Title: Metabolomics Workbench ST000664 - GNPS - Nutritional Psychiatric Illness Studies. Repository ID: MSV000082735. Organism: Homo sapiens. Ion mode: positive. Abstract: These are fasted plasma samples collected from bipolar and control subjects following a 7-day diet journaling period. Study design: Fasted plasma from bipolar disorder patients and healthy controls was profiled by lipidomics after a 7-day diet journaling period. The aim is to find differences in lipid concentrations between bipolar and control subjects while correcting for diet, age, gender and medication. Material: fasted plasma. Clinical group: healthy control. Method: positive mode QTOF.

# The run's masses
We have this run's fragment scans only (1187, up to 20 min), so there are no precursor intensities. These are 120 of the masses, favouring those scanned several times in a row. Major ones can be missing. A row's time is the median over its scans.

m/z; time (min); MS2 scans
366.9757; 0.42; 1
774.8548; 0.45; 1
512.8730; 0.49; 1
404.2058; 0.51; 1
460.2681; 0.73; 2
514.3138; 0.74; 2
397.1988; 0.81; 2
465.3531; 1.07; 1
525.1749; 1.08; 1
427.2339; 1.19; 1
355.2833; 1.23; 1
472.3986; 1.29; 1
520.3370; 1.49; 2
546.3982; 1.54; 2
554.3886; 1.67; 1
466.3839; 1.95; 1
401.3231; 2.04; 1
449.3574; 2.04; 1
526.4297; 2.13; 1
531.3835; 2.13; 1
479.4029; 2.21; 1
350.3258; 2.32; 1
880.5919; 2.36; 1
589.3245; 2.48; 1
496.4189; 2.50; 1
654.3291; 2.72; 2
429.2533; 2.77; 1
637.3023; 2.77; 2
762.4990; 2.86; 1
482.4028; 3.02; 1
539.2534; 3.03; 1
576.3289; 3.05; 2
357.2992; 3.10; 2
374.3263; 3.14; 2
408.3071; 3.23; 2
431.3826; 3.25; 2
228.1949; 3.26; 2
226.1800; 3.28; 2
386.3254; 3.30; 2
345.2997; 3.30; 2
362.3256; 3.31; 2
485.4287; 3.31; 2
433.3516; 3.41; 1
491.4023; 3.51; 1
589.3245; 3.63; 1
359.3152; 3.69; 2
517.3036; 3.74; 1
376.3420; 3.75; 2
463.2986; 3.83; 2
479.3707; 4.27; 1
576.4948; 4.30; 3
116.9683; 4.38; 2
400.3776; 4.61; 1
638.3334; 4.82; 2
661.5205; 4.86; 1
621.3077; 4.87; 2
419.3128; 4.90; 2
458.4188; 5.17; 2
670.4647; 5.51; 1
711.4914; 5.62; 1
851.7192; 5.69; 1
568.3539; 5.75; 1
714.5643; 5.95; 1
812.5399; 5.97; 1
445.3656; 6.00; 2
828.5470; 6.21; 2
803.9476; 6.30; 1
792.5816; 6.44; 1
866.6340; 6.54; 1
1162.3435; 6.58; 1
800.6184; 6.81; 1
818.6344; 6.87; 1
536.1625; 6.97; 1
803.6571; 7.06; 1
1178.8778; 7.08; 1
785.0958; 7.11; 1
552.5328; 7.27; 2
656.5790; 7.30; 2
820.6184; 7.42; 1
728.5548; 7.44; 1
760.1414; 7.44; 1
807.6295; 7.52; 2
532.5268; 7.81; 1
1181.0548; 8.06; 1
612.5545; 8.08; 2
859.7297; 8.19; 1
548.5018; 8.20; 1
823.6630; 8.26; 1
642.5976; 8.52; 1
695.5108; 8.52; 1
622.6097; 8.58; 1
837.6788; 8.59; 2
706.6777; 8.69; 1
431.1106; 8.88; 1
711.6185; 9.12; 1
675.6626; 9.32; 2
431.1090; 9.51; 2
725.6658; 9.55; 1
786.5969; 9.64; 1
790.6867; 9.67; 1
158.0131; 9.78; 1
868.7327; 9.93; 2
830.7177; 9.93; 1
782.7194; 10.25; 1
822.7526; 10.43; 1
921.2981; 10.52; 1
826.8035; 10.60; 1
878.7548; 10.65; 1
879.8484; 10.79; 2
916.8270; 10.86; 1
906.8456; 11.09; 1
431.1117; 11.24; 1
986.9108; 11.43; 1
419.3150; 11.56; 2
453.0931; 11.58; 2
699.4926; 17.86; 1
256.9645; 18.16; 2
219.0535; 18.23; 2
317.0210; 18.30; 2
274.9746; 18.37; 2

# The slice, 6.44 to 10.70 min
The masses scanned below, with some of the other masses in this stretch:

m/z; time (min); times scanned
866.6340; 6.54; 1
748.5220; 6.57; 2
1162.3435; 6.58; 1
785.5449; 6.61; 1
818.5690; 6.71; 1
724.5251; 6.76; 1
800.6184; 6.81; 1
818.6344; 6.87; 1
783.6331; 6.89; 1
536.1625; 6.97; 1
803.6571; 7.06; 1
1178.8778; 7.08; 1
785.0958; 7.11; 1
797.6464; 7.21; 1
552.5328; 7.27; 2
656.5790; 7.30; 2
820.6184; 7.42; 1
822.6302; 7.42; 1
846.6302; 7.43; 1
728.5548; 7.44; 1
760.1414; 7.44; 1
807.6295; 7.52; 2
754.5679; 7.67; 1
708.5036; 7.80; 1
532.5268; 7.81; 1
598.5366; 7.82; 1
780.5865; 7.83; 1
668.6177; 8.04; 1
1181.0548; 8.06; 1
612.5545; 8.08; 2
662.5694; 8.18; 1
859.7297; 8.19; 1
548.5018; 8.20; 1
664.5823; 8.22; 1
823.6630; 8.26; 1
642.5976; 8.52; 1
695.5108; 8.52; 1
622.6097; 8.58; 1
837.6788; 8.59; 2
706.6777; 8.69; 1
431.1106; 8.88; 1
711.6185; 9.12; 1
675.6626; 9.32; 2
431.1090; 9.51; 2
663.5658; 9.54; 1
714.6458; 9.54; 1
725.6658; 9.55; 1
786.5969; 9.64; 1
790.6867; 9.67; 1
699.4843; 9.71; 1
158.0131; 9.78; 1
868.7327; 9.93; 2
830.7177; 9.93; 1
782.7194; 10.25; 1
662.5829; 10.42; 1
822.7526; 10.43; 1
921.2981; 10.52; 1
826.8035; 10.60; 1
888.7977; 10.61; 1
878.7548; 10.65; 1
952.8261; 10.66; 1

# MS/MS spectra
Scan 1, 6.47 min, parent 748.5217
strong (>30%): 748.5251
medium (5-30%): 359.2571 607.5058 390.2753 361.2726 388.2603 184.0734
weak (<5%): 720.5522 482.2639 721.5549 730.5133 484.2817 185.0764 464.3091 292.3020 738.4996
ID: The ion is C43H75NO7P+. Class: Glycerophospholipids.
Fragment ions: 184.0734: C5H15NO4P+; 359.2571: C23H35O3+; 361.2726: C23H37O3+; 388.2603: C20H39NO4P+; 390.2753: C20H41NO4P+; 482.2639: C25H41NO6P+; 484.2817: C25H43NO6P+; 730.5133: C43H73NO6P+ (H2O lost); 748.5251: precursor

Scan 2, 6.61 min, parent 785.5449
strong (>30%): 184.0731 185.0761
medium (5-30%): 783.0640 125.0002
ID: Tentative composition C42H78N2O9P+.
Fragment ions: 125.0002: C2H6O4P+; 184.0731: C5H15NO4P+

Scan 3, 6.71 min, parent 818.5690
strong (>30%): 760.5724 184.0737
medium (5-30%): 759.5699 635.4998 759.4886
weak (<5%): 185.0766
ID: The ion is best explained as C47H81NO8P+.
Fragment ions: 184.0737: C5H15NO4P+; 759.5699: C46H80O6P+ (CHNO2 lost)

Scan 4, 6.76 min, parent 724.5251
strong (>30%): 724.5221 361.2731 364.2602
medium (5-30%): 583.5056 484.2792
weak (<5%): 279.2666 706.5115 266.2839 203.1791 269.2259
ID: C41H74NO7P, seen as [M+H]+: PE O-36:5. Only the total of carbons and double bonds is known. Compound class: ether phosphatidylethanolamine.
Fragment ions: 203.1791: C15H23+; 266.2839: C18H36N+; 269.2259: C20H29+; 279.2666: C19H35O+; 361.2731: C23H37O3+; 364.2602: C18H39NO4P+; 583.5056: C39H67O3+; 724.5221: precursor

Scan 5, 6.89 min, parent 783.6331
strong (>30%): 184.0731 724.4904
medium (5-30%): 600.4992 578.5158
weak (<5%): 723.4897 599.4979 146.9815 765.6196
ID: Ion C45H88N2O6P+, likely [M+H]+ of C45H87N2O6P; structure open. Class: Sphingolipids.
Fragment ions: 184.0731: C5H15NO4P+

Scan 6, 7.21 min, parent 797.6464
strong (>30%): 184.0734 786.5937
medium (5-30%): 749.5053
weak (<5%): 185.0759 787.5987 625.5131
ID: The ion is C46H90N2O6P+. Class: Sphingolipids.
Fragment ions: 184.0734: C5H15NO4P+

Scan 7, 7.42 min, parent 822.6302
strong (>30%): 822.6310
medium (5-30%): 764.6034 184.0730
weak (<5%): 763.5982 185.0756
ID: ether phosphatidylcholine; PC O-40:5; C48H88NO7P; [M+H]+. Sum composition; the individual chains are not resolved.
Fragment ions: 184.0730: C5H15NO4P+; 763.5982: C46H84O6P+ (C2H5NO lost); 822.6310: precursor

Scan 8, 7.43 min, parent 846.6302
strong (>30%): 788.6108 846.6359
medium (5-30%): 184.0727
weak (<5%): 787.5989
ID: Tentatively the lipid PC O-42:7 (C50H88NO7P, [M+H]+). This scan alone may not settle the call.
Fragment ions: 184.0727: C5H15NO4P+; 846.6359: precursor

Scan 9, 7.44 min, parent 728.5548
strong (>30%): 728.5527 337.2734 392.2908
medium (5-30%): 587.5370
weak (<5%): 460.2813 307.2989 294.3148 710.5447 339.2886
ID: C41H78NO7P, seen as [M+H]+: PE O-36:3. Only the total of carbons and double bonds is known. Belongs to ether phosphatidylethanolamine.
Fragment ions: 294.3148: C20H40N+; 307.2989: C21H39O+; 337.2734: C21H37O3+; 339.2886: C21H39O3+; 392.2908: C20H43NO4P+; 587.5370: C39H71O3+; 710.5447: C41H77NO6P+ (H2O lost); 728.5527: precursor

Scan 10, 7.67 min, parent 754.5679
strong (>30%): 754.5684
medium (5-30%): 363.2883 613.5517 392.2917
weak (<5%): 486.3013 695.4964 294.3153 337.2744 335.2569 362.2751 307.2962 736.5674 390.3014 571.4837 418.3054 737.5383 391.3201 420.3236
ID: Level 3: C43H80NO7P | [M+H]+ | PE O-38:4 or isomer. Only the total of carbons and double bonds is known. Belongs to ether phosphatidylethanolamine.
Fragment ions: 294.3153: C20H40N+; 363.2883: C23H39O3+; 391.3201: C25H43O3+; 392.2917: C20H43NO4P+; 754.5684: precursor

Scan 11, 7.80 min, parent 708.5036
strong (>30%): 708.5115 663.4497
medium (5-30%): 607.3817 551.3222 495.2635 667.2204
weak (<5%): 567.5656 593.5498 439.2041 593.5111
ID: Precursor loses C2H7N to 663.4497. Tentative formulas, best first: C40H70NO9+ 0.26. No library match.

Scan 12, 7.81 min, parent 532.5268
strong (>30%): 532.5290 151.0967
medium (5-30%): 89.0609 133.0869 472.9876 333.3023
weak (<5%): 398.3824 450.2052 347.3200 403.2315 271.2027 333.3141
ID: Ion C32H70NO4+, likely [M+NH4]+ of C32H66O4; structure open.
Ranked candidates for C32H66O4 [M+NH4]+: 2-[2-(2-hexacosoxyethoxy)ethoxy]ethanol, CCCCCCCCCCCCCCCCCCCCCCCCCCOCCOCCOCCO (37%); 1-[2-[2-(2-tridecoxyethoxy)ethoxy]ethoxy]tridecane, CCCCCCCCCCCCCOCCOCCOCCOCCCCCCCCCCCCC (12%); not listed (51%)
Fragment ions: 151.0967: C6H15O4+; 333.3023: C19H41O4+; 532.5290: precursor

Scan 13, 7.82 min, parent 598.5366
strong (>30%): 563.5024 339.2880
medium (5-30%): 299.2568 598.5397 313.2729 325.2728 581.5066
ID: [M+NH4]+ of DG 15:0_18:1, C36H68O5 (rule-based lipid annotation). Double-bond positions are not determined.
Fragment ions: 299.2568: C18H35O3+; 313.2729: C19H37O3+; 325.2728: C20H37O3+; 339.2880: C21H39O3+; 563.5024: C36H67O4+ (H2O + NH3 lost); 598.5397: precursor

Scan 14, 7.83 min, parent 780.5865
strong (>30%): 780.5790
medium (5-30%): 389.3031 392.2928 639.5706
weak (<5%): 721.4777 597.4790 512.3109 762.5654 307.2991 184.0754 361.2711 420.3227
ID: [M+H]+ of C45H82NO7P. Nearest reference: PE O-40:5; the fit is partial. Sum composition; the individual chains are not resolved. Belongs to ether phosphatidylethanolamine.
Fragment ions: 184.0754: C12H10NO+; 307.2991: C21H39O+; 389.3031: C25H41O3+

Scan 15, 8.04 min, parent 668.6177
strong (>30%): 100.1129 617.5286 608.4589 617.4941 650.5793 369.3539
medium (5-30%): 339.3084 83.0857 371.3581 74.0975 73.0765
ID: Tentative composition C41H82NO5+.

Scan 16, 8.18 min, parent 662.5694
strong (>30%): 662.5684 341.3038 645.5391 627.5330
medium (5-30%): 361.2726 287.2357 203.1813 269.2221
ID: The ion is C41H76NO5+. Class: Glycerolipids.
Fragment ions: 203.1813: C15H23+; 287.2357: C20H31O+; 341.3038: C21H41O3+; 361.2726: C23H37O3+; 627.5330: C41H71O4+ (H2O + NH3 lost); 662.5684: precursor

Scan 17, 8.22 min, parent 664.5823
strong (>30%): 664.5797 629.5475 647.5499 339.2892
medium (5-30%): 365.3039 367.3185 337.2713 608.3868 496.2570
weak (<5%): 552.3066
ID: Level 4: C41H78NO5+.
Fragment ions: 339.2892: C21H39O3+; 365.3039: C23H41O3+; 367.3185: C23H43O3+; 629.5475: C41H73O4+ (H2O + NH3 lost)

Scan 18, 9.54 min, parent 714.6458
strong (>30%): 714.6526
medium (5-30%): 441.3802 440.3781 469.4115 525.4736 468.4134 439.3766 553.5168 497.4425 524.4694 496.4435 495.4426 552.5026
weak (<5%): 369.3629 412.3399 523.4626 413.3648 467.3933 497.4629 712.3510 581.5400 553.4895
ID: Tentative composition C43H86NO6+. What was isolated is the M+2 isotope of that ion.

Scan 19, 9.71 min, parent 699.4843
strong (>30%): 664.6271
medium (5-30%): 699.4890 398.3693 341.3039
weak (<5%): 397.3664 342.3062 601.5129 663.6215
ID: Tentative composition C37H73NaO8P+. This scan alone may not settle the call. Much of the strong signal is not assigned to this ion.

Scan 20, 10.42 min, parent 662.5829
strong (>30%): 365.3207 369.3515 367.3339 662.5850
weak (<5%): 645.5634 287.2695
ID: Tentatively the lipid CE 18:4 (C45H72O2, [M+NH4]+).
Fragment ions: 365.3207: C27H41+; 367.3339: C27H43+; 369.3515: C27H45+; 645.5634: C45H73O2+ (NH3 lost); 662.5850: precursor

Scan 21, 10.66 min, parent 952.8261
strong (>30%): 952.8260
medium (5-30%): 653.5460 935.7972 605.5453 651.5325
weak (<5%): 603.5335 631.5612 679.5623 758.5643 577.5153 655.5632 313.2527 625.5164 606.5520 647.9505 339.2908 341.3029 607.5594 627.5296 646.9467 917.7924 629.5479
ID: The ion is C61H110NO6+.

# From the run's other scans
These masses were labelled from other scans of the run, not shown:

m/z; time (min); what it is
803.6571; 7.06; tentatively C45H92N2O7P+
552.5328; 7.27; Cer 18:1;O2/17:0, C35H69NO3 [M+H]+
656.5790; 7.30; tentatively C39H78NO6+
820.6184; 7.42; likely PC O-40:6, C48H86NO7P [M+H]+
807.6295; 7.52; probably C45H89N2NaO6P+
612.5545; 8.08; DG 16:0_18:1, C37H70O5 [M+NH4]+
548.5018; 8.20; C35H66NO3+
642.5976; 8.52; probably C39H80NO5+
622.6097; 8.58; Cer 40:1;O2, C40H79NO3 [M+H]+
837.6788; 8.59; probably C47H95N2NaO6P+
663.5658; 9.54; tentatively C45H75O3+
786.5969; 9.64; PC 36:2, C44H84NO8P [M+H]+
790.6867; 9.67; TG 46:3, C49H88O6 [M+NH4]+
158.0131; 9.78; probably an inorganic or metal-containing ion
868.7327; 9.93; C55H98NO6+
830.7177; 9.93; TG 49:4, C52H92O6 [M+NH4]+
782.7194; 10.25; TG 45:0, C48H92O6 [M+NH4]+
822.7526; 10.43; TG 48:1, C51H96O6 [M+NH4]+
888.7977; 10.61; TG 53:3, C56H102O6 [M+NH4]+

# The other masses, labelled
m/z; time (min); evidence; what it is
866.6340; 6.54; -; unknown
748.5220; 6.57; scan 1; C43H75NO7P+
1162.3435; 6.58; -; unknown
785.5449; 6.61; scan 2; tentatively C42H78N2O9P+
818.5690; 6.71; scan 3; C47H81NO8P+
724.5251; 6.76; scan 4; putatively PE O-36:5, C41H74NO7P [M+H]+
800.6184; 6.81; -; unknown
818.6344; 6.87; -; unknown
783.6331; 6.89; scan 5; probably C45H87N2O6P [M+H]+
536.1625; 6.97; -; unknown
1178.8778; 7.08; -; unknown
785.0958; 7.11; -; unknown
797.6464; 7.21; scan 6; C46H90N2O6P+
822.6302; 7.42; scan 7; PC O-40:5, C48H88NO7P [M+H]+
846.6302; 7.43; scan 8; tentatively PC O-42:7, C50H88NO7P [M+H]+
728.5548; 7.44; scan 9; putatively PE O-36:3, C41H78NO7P [M+H]+
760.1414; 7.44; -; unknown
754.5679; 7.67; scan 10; tentatively PE O-38:4 or an isomer, C43H80NO7P [M+H]+
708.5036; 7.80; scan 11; unknown
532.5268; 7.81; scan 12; probably C32H66O4 [M+NH4]+
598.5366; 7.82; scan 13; DG 15:0_18:1, C36H68O5 [M+NH4]+
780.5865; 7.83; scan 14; tentatively PE O-40:5 or an isomer, C45H82NO7P [M+H]+
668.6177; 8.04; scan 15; tentatively C41H82NO5+
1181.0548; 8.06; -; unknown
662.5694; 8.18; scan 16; C41H76NO5+
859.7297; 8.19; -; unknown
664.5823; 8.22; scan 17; C41H78NO5+
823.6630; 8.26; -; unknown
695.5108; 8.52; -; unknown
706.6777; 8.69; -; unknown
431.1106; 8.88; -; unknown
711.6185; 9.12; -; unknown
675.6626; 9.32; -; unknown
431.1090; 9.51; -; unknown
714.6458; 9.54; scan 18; perhaps an isotope peak of C43H86NO6+
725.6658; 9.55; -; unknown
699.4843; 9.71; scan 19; tentatively C37H73NaO8P+ (the spectrum may be mixed)
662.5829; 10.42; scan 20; tentatively CE 18:4, C45H72O2 [M+NH4]+
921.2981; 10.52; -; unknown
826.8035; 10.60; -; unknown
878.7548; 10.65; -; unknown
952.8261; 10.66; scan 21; probably C61H110NO6+